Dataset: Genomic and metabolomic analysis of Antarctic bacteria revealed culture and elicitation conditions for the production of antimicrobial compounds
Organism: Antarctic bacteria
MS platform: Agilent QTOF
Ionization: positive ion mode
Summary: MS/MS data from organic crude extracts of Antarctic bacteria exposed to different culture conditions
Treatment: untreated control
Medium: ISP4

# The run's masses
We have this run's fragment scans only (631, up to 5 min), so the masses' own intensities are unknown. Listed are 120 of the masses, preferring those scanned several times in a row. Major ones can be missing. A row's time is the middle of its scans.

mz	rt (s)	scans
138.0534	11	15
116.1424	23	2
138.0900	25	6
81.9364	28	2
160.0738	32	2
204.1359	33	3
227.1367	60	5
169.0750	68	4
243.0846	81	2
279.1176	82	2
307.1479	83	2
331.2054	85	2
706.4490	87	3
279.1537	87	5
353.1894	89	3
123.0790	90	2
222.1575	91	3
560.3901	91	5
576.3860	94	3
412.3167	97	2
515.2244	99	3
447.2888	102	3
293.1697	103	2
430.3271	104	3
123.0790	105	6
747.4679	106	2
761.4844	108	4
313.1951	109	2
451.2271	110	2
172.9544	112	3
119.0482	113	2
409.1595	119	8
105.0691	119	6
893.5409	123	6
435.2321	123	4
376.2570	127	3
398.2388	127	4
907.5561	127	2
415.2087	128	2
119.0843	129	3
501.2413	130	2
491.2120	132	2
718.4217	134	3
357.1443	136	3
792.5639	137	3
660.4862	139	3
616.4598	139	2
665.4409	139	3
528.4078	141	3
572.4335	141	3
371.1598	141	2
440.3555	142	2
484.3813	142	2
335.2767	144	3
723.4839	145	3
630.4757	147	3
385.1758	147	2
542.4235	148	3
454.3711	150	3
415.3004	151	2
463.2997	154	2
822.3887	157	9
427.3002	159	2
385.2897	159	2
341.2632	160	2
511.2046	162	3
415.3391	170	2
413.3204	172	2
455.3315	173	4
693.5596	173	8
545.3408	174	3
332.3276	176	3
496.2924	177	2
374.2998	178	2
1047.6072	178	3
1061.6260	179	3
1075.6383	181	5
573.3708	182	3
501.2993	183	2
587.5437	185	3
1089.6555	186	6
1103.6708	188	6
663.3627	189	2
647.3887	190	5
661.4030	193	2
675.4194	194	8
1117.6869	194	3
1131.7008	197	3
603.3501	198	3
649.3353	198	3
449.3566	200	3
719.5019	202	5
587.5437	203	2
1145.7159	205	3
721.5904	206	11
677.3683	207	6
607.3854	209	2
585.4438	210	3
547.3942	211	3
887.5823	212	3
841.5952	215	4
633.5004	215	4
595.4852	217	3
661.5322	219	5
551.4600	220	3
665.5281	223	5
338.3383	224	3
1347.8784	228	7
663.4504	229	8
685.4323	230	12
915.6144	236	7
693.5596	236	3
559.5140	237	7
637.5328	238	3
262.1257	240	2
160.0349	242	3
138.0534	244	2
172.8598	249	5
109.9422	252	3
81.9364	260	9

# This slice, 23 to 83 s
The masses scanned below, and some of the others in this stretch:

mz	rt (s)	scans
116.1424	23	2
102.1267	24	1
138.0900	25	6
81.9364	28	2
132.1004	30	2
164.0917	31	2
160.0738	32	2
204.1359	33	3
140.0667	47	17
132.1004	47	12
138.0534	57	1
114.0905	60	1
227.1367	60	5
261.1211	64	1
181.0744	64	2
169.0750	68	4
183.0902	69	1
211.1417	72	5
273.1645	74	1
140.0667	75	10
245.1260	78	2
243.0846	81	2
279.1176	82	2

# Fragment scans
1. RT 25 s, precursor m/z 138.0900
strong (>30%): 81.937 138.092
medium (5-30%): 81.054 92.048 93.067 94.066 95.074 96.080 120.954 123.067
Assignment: Likely formula C8H11NO ([M+H]+, ion C8H12NO+).

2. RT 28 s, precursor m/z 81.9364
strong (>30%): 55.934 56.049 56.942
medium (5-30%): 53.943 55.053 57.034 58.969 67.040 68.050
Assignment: Reads as inorganic or metal-containing ion. Estimated probability 0.80.

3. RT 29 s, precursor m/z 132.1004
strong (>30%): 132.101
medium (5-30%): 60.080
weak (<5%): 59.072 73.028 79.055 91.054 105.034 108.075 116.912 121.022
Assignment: Ion formula C6H14NO2+; adduct and structure open. This scan alone may not settle the call. Estimated probability 0.96.
Peak assignments:
- 60.080: C3H10N+ loss of C3H4O2
- 73.028: C3H5O2+ loss of C3H9N
- 79.055: C6H7+ loss of 2 H2O + NH3
- 132.101: C6H14NO2+ precursor
Candidates, with the chance of each:
- (2-hydroxy-3-oxopropyl)-trimethylazanium, C[N+](C)(C)CC(O)C=O as [M]+ (17%)
- Beta-alanine betaine, C[N+](C)(C)CCC(=O)[O-] as [M+H]+ (13%)
- not listed (70%)

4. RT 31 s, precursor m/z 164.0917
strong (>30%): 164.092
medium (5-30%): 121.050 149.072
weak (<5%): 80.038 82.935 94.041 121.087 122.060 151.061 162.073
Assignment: Likely 6-dimethylaminopurine, CN(C)c1ncnc2nc[nH]c12 (C7H9N5, [M+H]+).

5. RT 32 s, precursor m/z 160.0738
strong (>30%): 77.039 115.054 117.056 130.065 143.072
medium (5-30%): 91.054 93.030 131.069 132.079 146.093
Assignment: Tentative composition C10H10NO+. Estimated probability 0.69.
Peak assignments:
- 77.039: C6H5+ loss of C4H5NO
- 91.054: C7H7+ loss of C3H3NO
- 115.054: C9H7+ loss of CH3NO
- 130.065: C9H8N+ loss of CH2O
- 132.079: C9H10N+ loss of CO

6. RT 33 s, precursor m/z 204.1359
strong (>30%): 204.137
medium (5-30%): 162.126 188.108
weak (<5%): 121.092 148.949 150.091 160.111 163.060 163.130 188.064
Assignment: Losses from the precursor: C2H2O to 162.126. Tentative formulas, best first: C13H18NO+, score 0.36.

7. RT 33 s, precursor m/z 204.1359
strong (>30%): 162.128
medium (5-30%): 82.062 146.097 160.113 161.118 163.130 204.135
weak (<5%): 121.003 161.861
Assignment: Tentative formulas, best first: C13H18NO+, score 0.53. The first would be C13H17NO as [M+H]+. Under C13H18NO+: assigned ions: 162.128 C11H16N+, 160.113 C11H14N+, 146.097 C10H12N+.

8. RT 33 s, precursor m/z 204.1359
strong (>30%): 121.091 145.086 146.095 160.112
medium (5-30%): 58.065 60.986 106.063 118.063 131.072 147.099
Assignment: Low-mass fragments fit 160.112 C11H14N+, 58.065 C3H8N+.

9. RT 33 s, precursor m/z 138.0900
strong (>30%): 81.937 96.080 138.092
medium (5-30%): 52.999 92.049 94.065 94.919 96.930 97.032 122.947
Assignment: Likely formula C8H11NO ([M+H]+, ion C8H12NO+).

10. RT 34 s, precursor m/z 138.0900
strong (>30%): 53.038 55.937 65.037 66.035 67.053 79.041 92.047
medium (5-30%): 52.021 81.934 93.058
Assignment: Likely formula C8H11NO ([M+H]+, ion C8H12NO+). Estimated probability 0.79.
Peak assignments:
- 53.038: C4H5+ loss of C4H7NO
- 65.037: C5H5+ loss of C3H7NO
- 66.035: C4H4N+ loss of C4H8O
- 67.053: C5H7+ loss of C3H5NO
Candidates, with the chance of each:
- 3-(3-Pyridyl)-1-propanol, OCCCc1cccnc1 as [M+H]+ (9%)
- 3-pyridin-4-ylpropan-1-ol, OCCCc1ccncc1 as [M+H]+ (7%)
- 2-(1-methylpyridin-1-ium-3-yl)ethanol, C[n+]1cccc(CCO)c1 as [M]+ (4%)
- not listed (80%)

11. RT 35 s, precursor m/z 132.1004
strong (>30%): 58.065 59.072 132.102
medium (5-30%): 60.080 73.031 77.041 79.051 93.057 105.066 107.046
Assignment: Ion formula C6H14NO2+; adduct and structure open. This scan alone may not settle the call. Estimated probability 0.98.
Peak assignments:
- 58.065: C3H8N+ loss of C3H6O2
- 60.080: C3H10N+ loss of C3H4O2
- 132.102: C6H14NO2+ precursor
Candidates, with the chance of each:
- (2-hydroxy-3-oxopropyl)-trimethylazanium, C[N+](C)(C)CC(O)C=O as [M]+ (17%)
- Beta-alanine betaine, C[N+](C)(C)CCC(=O)[O-] as [M+H]+ (13%)
- not listed (70%)

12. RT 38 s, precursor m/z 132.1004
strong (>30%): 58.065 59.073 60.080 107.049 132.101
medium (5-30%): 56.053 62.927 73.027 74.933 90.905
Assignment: Likely formula C6H13NO2 ([M+H]+, ion C6H14NO2+). Estimated probability 0.88.
Peak assignments:
- 58.065: C3H8N+ loss of C3H6O2
- 60.080: C3H10N+ loss of C3H4O2
- 73.027: C3H5O2+ loss of C3H9N
- 132.101: C6H14NO2+ precursor
Candidates for C6H13NO2 [M+H]+, with the chance of each:
- Beta-alanine betaine, C[N+](C)(C)CCC(=O)[O-] (54%)
- not listed (46%)

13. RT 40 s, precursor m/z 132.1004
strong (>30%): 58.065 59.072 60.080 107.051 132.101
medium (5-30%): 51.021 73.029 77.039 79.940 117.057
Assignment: Likely formula C6H13NO2 ([M+H]+, ion C6H14NO2+). Estimated probability 0.87.
Peak assignments:
- 51.021: C4H3+
- 58.065: C3H8N+ loss of C3H6O2
- 60.080: C3H10N+ loss of C3H4O2
- 73.029: C3H5O2+ loss of C3H9N
- 132.101: C6H14NO2+ precursor
Candidates for C6H13NO2 [M+H]+, with the chance of each:
- Beta-alanine betaine, C[N+](C)(C)CCC(=O)[O-] (54%)
- not listed (46%)

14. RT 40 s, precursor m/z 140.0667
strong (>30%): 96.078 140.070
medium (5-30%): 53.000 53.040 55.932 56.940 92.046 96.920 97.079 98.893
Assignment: Likely formula C5H11NO2 ([M+Na]+, ion C5H11NNaO2+). This scan alone may not settle the call. Estimated probability 0.77.
Peak assignments:
- 53.000: CH2NaO+ loss of C4H9NO
- 92.046: C4H7NNa+ loss of CH4O2
- 96.078: C4H11NNa+ loss of CO2

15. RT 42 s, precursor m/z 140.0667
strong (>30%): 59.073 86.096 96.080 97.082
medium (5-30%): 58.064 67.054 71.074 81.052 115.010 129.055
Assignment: Tentative composition C5H11NNaO2+. This scan alone may not settle the call.

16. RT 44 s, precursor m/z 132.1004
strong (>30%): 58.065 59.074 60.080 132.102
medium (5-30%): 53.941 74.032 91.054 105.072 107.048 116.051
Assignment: Ion formula C6H14NO2+; adduct and structure open. This scan alone may not settle the call. Estimated probability 0.98.
Peak assignments:
- 58.065: C3H8N+ loss of C3H6O2
- 60.080: C3H10N+ loss of C3H4O2
- 132.102: C6H14NO2+ precursor
Candidates, with the chance of each:
- (2-hydroxy-3-oxopropyl)-trimethylazanium, C[N+](C)(C)CC(O)C=O as [M]+ (17%)
- Beta-alanine betaine, C[N+](C)(C)CCC(=O)[O-] as [M+H]+ (13%)
- not listed (70%)

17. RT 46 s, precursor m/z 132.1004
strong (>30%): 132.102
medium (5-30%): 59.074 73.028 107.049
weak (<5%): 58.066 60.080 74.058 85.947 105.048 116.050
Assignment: Likely formula C6H13NO2 ([M+H]+, ion C6H14NO2+). Estimated probability 0.85.
Peak assignments:
- 58.066: C3H8N+ loss of C3H6O2
- 73.028: C3H5O2+ loss of C3H9N
- 132.102: C6H14NO2+ precursor

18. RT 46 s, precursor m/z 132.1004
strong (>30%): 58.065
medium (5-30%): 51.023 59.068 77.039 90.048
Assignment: Ion formula C6H14NO2+; adduct and structure open. This scan alone may not settle the call. Estimated probability 0.97.
Peak assignments:
- 51.023: C4H3+
- 58.065: C3H8N+ loss of C3H6O2

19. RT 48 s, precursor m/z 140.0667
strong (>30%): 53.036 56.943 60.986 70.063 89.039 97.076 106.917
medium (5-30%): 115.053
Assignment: Tentative composition C5H11NNaO2+. This scan alone may not settle the call. Some main peaks are unassigned, so the spectrum may be mixed.

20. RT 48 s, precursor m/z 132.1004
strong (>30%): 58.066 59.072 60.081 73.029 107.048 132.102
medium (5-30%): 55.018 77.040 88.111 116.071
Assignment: Likely formula C6H13NO2 ([M+H]+, ion C6H14NO2+). Estimated probability 0.89.
Peak assignments:
- 55.018: C3H3O+
- 58.066: C3H8N+ loss of C3H6O2
- 60.081: C3H10N+ loss of C3H4O2
- 73.029: C3H5O2+ loss of C3H9N
- 88.111: C5H14N+ loss of CO2
- 116.071: C5H10NO2+ loss of CH4
- 132.102: C6H14NO2+ precursor
Candidates for C6H13NO2 [M+H]+, with the chance of each:
- Beta-alanine betaine, C[N+](C)(C)CCC(=O)[O-] (55%)
- not listed (45%)

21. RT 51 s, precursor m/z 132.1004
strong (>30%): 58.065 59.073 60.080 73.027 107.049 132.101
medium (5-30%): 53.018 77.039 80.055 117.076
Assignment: Ion formula C6H14NO2+; adduct and structure open. This scan alone may not settle the call. Estimated probability 0.98.
Peak assignments:
- 58.065: C3H8N+ loss of C3H6O2
- 60.080: C3H10N+ loss of C3H4O2
- 73.027: C3H5O2+ loss of C3H9N
- 132.101: C6H14NO2+ precursor
Candidates, with the chance of each:
- (2-hydroxy-3-oxopropyl)-trimethylazanium, C[N+](C)(C)CC(O)C=O as [M]+ (17%)
- Beta-alanine betaine, C[N+](C)(C)CCC(=O)[O-] as [M+H]+ (13%)
- not listed (70%)

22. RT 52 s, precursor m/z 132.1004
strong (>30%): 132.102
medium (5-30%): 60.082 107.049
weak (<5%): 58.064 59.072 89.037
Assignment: Likely formula C6H13NO2 ([M+H]+, ion C6H14NO2+).

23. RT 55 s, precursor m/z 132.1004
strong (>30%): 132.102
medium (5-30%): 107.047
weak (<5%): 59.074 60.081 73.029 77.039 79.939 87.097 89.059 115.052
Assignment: Ion formula C6H14NO2+; adduct and structure open. This scan alone may not settle the call.

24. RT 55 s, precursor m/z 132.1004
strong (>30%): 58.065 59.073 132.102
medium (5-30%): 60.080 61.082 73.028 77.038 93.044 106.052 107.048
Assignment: Likely formula C6H13NO2 ([M+H]+, ion C6H14NO2+). Estimated probability 0.88.
Peak assignments:
- 58.065: C3H8N+ loss of C3H6O2
- 60.080: C3H10N+ loss of C3H4O2
- 73.028: C3H5O2+ loss of C3H9N
- 132.102: C6H14NO2+ precursor
Candidates for C6H13NO2 [M+H]+, with the chance of each:
- Beta-alanine betaine, C[N+](C)(C)CCC(=O)[O-] (55%)
- not listed (45%)

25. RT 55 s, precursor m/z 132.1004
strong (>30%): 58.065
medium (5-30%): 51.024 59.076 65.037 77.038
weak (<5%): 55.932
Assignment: Likely formula C6H13NO2 ([M+H]+, ion C6H14NO2+). Estimated probability 0.73.
Peak assignments:
- 51.024: C4H3+
- 58.065: C3H8N+ loss of C3H6O2
- 65.037: C5H5+
Candidates, with the chance of each:
- Alanine betaine, CC(C(=O)[O-])[N+](C)(C)C as [M+H]+ (29%)
- (2-methoxy-2-oxoethyl)-trimethylazanium, COC(=O)C[N+](C)(C)C as [M]+ (7%)
- Beta-alanine betaine, C[N+](C)(C)CCC(=O)[O-] as [M+H]+ (4%)
- (3-hydroxy-2-oxopropyl)-trimethylazanium, C[N+](C)(C)CC(=O)CO as [M]+ (4%)
- not listed (56%)

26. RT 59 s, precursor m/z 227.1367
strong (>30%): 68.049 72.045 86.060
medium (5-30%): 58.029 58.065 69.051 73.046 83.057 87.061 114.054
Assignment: Formula C11H18N2O3, ion [M+H]+. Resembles cyclo(L-Leu-L-4-Hyp) (CC(C)CC1NC(=O)C2CC(O)CN2C1=O) but not peak for peak; possibly an isomer.
Peak assignments:
- 58.029: C2H4NO+
- 58.065: C3H8N+
- 68.049: C4H6N+
- 72.045: C3H6NO+
- 86.060: C4H8NO+
- 114.054: C5H8NO2+

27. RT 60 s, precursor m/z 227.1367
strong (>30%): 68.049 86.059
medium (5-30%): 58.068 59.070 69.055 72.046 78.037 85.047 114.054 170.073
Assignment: [M+H]+ of C11H18N2O3; probably cyclo(L-Leu-L-4-Hyp), CC(C)CC1NC(=O)C2CC(O)CN2C1=O or a near isomer. This scan alone may not settle the call. Estimated probability 0.72.
Peak assignments:
- 68.049: C4H6N+
- 86.059: C4H8NO+
- 114.054: C5H8NO2+
Candidates for C11H18N2O3 [M+H]+, with the chance of each:
- cyclo(L-Leu-L-4-Hyp), CC(C)CC1NC(=O)C2CC(O)CN2C1=O (44%)
- CCC(C)C1NC(=O)C2CC(O)CN2C1=O (4%)
- CC(C)CC1NC(=O)C2C(O)CCN2C1=O (4%)
- not listed (48%)

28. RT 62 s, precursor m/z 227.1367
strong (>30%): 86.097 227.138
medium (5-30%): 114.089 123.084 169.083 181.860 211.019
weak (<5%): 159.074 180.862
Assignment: Ion formula C11H19N2O3+; adduct and structure open. This scan alone may not settle the call.

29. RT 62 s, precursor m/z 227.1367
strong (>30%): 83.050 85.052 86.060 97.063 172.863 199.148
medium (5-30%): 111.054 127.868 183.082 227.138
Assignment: [M+H]+ of C11H18N2O3; probably cyclo(L-Leu-L-4-Hyp), CC(C)CC1NC(=O)C2CC(O)CN2C1=O or a near isomer. Estimated probability 0.72. Class: Carboxylic acids and derivatives. This scan alone may not settle the call.
Peak assignments:
- 83.050: C5H7O+
- 86.060: C4H8NO+
- 97.063: C6H9O+
- 111.054: C5H7N2O+
- 227.138: C11H19N2O3+ precursor
Candidates for C11H18N2O3 [M+H]+, with the chance of each:
- cyclo(L-Leu-L-4-Hyp), CC(C)CC1NC(=O)C2CC(O)CN2C1=O (44%)
- CCC(C)C1NC(=O)C2CC(O)CN2C1=O (4%)
- CC(C)CC1NC(=O)C2C(O)CCN2C1=O (4%)
- not listed (48%)

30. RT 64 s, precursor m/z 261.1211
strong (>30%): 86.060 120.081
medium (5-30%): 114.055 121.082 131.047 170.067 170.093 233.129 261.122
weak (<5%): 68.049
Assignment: Likely formula C14H16N2O3 ([M+H]+, ion C14H17N2O3+). Estimated probability 0.92.
Peak assignments:
- 68.049: C4H6N+
- 86.060: C4H8NO+
- 114.055: C5H8NO2+
- 120.081: C8H10N+
- 131.047: C9H7O+
- 233.129: C13H17N2O2+ loss of CO
- 261.122: C14H17N2O3+ precursor
Candidates for C14H16N2O3 [M+H]+, with the chance of each:
- cyclo(Phe-4-Hyp), O=C1C(Cc2ccccc2)N=C(O)C2CC(O)CN12 (29%)
- cyclo(-L-Phe-D-6-Hyp), O=C1C(Cc2ccccc2)N=C(O)C2(O)CCCN12 (27%)
- 3S-hydroxylcyclo(S-Pro-S-Phe), O=C1NC(Cc2ccccc2)C(=O)N2C(O)CCC12 (4%)
- not listed (40%)

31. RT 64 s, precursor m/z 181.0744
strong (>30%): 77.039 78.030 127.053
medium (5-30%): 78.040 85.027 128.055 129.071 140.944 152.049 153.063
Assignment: Ion formula C12H9N2+; adduct and structure open. This scan alone may not settle the call.

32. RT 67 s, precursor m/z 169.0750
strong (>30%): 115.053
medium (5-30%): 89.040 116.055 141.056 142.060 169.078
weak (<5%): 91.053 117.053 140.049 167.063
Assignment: [M+H]+ of C11H8N2; best candidate, uncertain: Norharman, c1ccc2c(c1)[nH]c1cnccc12. Estimated probability 0.58. Class: Indoles and derivatives.
Peak assignments:
- 91.053: C7H7+ loss of C4H2N2
- 115.053: C9H7+ loss of C2H2N2
- 140.049: C10H6N+ loss of CH3N
Candidates for C11H8N2 [M+H]+, with the chance of each:
- Norharman, c1ccc2c(c1)[nH]c1cnccc12 (58%)
- 5-Carboline, c1ccc2c(c1)[nH]c1ccncc12 (5%)
- not listed (37%)

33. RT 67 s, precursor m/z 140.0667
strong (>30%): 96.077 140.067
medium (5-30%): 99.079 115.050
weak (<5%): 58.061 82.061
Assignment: Tentative composition C5H11NNaO2+. This scan alone may not settle the call. Estimated probability 0.85.
Peak assignments:
- 96.077: C4H11NNa+ loss of CO2
- 140.067: C5H11NNaO2+ precursor

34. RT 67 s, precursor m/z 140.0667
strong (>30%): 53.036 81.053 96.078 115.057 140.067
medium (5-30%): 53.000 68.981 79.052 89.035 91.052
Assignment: Tentative composition C5H11NNaO2+. This scan alone may not settle the call. Estimated probability 0.83.
Peak assignments:
- 53.000: CH2NaO+ loss of C4H9NO
- 96.078: C4H11NNa+ loss of CO2
- 140.067: C5H11NNaO2+ precursor

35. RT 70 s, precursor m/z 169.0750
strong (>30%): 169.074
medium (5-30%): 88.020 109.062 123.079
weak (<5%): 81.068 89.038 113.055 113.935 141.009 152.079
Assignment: Ion formula C11H9N2+; adduct and structure open. This scan alone may not settle the call.

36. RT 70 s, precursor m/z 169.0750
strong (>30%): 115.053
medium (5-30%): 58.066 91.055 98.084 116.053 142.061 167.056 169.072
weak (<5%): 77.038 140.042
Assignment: [M+H]+ of C11H8N2; a weak lead is Norharman, c1ccc2c(c1)[nH]c1cnccc12 or something close to it. This scan alone may not settle the call. Estimated probability 0.59.
Peak assignments:
- 77.038: C6H5+ loss of C5H4N2
- 91.055: C7H7+ loss of C4H2N2
- 115.053: C9H7+ loss of C2H2N2
Candidates for C11H8N2 [M+H]+, with the chance of each:
- Norharman, c1ccc2c(c1)[nH]c1cnccc12 (46%)
- Carboline, c1ccc2c(c1)[nH]c1ncccc12 (5%)
- not listed (49%)

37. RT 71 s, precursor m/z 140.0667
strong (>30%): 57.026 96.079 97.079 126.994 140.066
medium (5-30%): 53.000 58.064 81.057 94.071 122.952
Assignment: Tentative composition C5H11NNaO2+. This scan alone may not settle the call. Some main peaks are unassigned, so the spectrum may be mixed.

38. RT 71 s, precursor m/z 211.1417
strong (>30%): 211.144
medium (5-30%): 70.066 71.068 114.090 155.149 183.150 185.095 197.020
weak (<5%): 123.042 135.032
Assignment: [M+H]+ of C11H18N2O2; a weak lead is Cyclo(proline-leucine), CC(C)CC1NC(=O)C2CCCN2C1=O or something close to it.

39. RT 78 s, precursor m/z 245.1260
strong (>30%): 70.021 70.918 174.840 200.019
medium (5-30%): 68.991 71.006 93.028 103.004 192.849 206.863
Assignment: Tentative composition C14H17N2O2+. This scan alone may not settle the call. Some main peaks are unassigned, so the spectrum may be mixed.

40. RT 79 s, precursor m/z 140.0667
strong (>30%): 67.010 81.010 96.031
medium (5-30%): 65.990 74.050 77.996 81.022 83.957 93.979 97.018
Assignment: Tentative composition C5H11NNaO2+. This scan alone may not settle the call. Some main peaks are unassigned, so the spectrum may be mixed.

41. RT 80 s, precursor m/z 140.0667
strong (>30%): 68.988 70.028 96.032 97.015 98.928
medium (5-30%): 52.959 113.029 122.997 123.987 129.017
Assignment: Tentative composition C5H11NNaO2+. This scan alone may not settle the call.

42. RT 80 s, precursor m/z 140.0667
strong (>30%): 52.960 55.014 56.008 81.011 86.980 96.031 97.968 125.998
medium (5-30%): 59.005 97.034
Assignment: Tentative composition C5H11NNaO2+. This scan alone may not settle the call. Some main peaks are unassigned, so the spectrum may be mixed.

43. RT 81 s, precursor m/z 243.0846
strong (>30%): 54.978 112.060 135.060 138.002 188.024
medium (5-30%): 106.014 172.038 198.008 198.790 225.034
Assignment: Ion formula C12H11N4O2+; adduct and structure open. This scan alone may not settle the call. Some main peaks are unassigned, so the spectrum may be mixed.

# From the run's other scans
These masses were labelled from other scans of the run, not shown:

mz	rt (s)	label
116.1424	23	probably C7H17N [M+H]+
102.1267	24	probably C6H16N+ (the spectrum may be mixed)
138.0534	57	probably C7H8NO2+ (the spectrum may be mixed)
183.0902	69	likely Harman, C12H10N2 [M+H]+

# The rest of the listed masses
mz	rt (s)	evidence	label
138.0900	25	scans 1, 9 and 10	probably C8H11NO [M+H]+
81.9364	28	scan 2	probably an inorganic or metal-containing ion
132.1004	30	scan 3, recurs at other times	probably C6H14NO2+ (perhaps background, or a peak's tail)
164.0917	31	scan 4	likely 6-dimethylaminopurine, C7H9N5 [M+H]+
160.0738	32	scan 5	tentatively C10H10NO+
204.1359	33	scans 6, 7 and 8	unlabelled
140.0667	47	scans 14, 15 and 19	probably C5H11NO2 [M+Na]+
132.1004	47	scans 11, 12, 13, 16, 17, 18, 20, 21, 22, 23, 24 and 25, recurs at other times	probably C6H13NO2 [M+H]+ (perhaps background, or a peak's tail)
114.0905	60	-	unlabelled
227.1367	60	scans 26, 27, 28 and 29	likely cyclo(L-Leu-L-4-Hyp) or an isomer, C11H18N2O3 [M+H]+
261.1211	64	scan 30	probably C14H16N2O3 [M+H]+
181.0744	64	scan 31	probably C12H9N2+
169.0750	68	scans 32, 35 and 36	tentatively Norharman, C11H8N2 [M+H]+
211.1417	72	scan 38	tentatively Cyclo(proline-leucine) or an isomer, C11H18N2O2 [M+H]+
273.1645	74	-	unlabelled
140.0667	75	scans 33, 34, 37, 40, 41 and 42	tentatively C5H11NNaO2+
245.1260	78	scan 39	tentatively C14H17N2O2+ (the spectrum may be mixed)
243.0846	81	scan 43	probably C12H11N4O2+ (the spectrum may be mixed)
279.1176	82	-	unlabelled